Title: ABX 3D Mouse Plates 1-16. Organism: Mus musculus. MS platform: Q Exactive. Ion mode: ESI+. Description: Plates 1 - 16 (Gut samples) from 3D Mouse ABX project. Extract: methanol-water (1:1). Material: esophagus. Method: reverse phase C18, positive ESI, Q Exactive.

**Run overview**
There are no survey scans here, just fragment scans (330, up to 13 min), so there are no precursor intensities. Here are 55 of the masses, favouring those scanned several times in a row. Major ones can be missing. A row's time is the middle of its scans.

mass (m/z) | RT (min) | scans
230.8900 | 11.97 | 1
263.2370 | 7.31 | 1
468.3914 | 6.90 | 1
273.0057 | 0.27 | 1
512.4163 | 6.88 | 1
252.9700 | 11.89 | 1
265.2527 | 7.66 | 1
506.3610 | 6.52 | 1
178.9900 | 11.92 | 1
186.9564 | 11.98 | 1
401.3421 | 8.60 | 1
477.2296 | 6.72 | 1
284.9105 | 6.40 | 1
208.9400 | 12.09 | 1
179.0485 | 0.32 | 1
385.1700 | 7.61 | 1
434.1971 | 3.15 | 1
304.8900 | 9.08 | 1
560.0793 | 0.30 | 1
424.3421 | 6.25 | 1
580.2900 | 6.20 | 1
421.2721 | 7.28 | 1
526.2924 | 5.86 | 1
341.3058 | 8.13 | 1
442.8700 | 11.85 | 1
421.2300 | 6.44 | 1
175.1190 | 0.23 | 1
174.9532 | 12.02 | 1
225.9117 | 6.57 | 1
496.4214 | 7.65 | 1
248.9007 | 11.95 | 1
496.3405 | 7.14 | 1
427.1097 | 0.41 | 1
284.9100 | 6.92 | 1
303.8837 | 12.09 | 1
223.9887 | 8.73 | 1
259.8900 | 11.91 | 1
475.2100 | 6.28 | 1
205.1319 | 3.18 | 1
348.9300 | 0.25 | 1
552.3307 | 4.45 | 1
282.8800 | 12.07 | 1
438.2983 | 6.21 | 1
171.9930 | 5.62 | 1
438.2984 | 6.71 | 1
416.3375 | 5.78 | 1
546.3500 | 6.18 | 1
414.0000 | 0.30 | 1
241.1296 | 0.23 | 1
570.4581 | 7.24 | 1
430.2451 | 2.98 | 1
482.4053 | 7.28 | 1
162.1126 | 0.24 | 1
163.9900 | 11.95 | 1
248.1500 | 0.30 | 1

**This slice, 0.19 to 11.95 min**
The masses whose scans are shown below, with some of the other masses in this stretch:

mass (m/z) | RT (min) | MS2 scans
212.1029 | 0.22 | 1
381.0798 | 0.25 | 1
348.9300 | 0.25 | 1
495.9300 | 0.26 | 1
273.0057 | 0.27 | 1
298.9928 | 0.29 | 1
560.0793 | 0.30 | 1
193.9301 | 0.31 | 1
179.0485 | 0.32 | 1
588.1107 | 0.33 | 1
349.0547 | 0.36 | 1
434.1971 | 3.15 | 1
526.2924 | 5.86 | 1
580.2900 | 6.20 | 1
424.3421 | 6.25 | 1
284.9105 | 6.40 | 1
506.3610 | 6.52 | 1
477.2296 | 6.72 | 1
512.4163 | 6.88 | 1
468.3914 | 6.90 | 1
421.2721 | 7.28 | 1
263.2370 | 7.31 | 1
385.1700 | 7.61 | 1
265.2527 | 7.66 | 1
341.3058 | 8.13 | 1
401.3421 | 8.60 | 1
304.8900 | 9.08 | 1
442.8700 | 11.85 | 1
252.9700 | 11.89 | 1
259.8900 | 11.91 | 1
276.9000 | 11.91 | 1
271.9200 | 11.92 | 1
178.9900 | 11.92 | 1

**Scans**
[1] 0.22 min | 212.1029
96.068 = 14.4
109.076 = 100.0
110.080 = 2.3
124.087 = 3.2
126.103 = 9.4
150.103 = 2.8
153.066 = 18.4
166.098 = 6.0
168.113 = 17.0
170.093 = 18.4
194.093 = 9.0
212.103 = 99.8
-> Likely N-Acetyl-3-methylhistidine, CC(=O)NC(Cc1cncn1C)C(=O)O (C9H13N3O3, [M+H]+). Class: Carboxylic acids and derivatives.
Ranked candidates for C9H13N3O3 [M+H]+:
  N-Acetyl-3-methylhistidine, CC(=O)NC(Cc1cncn1C)C(=O)O: 0.71
  N-Acetyl-1-methyl-histidine, CC(=O)NC(Cc1cn(C)cn1)C(=O)O: 0.07
  other: 0.22
Peaks:
  109.076 C6H9N2+
  126.103 C6H12N3+ (loss of C3H2O3)
  153.066 C7H9N2O2+ from *C(Cc1cncn1C)C(=O)O
  166.098 C8H12N3O+ (loss of CH2O2)
  168.113 C8H14N3O+ (loss of CO2)
  170.093 C7H12N3O2+ (loss of C2H2O)
  194.093 C9H12N3O2+ (loss of H2O)
  212.103 C9H14N3O3+ (precursor)

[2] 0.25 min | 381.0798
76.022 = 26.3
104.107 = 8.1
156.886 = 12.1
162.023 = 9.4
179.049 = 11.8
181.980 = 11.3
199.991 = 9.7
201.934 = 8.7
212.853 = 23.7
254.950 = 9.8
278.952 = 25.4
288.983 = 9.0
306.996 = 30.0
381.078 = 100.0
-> Small ions: 104.107 C5H14NO+.

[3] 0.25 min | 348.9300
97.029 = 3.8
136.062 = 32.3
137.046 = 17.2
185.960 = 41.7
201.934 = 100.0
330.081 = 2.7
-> Likely inorganic or metal-containing ion.

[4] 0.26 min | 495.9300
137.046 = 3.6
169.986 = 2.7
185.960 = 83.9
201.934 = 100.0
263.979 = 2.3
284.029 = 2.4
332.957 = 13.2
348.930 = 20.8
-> Likely inorganic or metal-containing ion.

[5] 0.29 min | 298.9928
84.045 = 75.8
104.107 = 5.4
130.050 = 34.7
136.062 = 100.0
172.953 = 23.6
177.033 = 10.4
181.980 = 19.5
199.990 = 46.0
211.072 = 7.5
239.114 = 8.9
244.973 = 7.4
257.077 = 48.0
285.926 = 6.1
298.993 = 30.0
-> Tentative composition C6H13KO9P+. This ion alone may not settle the call. Some main peaks are unassigned, so the spectrum may be mixed.

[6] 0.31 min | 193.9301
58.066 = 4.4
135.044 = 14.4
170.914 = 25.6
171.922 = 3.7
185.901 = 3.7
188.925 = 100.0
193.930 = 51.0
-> Likely inorganic or metal-containing ion.

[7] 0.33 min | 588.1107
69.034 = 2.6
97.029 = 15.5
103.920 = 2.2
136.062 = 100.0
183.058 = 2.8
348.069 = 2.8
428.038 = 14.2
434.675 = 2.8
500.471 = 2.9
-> [M+H]+ of C17H27N5O14P2; a weak lead is CCOC1OC(COP(=O)(O)OP(=O)(O)OCC2OC(n3cnc4c(N)ncnc43)C(O)C2O)C(O)C1O or something close to it. Class: Purine nucleotides.
Peaks:
  97.029 C5H5O2+
  136.062 C5H6N5+

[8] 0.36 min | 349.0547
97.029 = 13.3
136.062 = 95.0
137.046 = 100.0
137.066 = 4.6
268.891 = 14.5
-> Tentatively Inosine-5'-monophosphate, O=c1nc[nH]c2c1ncn2C1OC(COP(=O)(O)O)C(O)C1O (C10H13N4O8P, [M+H]+). Class: Purine nucleotides.
Ranked candidates for C10H13N4O8P [M+H]+:
  Inosine-5'-monophosphate, O=c1nc[nH]c2c1ncn2C1OC(COP(=O)(O)O)C(O)C1O: 0.66
  other: 0.34
Peaks:
  97.029 C5H5O2+
  137.046 C5H5N4O+

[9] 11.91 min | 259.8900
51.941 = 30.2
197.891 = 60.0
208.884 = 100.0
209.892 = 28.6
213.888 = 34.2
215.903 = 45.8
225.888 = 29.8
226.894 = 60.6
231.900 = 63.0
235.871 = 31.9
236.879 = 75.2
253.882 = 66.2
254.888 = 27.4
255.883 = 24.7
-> Likely inorganic or metal-containing ion.

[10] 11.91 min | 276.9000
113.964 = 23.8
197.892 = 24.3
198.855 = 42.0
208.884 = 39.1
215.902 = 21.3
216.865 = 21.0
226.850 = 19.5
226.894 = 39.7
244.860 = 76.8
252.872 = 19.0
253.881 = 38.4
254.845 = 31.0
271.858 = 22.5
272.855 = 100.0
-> Likely inorganic or metal-containing ion.

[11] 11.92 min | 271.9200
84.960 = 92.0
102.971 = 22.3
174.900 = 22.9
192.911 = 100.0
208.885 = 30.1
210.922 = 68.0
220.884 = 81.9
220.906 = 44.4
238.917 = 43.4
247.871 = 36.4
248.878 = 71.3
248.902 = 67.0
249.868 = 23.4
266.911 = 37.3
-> Likely inorganic or metal-containing ion.

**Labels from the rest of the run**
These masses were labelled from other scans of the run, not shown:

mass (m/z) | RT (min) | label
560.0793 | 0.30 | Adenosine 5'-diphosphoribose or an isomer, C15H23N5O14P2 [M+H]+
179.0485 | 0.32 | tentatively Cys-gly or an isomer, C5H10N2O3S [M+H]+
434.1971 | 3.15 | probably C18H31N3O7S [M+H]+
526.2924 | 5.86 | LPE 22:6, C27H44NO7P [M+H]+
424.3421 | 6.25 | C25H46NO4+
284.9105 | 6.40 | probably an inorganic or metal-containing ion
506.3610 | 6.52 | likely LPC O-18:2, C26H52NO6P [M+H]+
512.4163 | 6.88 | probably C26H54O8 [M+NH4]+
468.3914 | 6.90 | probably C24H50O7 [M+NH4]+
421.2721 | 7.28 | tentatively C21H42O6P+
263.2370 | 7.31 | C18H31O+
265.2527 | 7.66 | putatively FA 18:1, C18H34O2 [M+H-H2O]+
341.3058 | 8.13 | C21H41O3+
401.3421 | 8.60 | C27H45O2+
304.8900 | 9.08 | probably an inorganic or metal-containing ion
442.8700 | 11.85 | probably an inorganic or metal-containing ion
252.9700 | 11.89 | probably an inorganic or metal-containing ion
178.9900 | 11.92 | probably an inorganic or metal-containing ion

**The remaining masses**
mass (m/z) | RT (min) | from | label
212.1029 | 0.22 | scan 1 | likely N-Acetyl-3-methylhistidine, C9H13N3O3 [M+H]+
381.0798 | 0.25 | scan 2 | unassigned
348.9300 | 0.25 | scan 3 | probably an inorganic or metal-containing ion
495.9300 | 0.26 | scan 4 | probably an inorganic or metal-containing ion
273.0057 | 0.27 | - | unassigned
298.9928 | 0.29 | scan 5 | tentatively C6H13KO9P+ (the spectrum may be mixed)
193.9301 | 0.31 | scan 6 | probably an inorganic or metal-containing ion
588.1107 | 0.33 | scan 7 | tentatively CCOC1OC(COP(=O)(O)OP(=O)(O)OCC2OC(n3cnc4c(N)ncnc43)C(O)C2O)C(O)C1O or an isomer, C17H27N5O14P2 [M+H]+
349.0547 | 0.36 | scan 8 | tentatively Inosine-5'-monophosphate, C10H13N4O8P [M+H]+
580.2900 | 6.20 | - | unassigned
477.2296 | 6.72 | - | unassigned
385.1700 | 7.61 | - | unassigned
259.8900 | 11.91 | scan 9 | probably an inorganic or metal-containing ion
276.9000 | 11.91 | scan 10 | probably an inorganic or metal-containing ion
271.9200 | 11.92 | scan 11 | probably an inorganic or metal-containing ion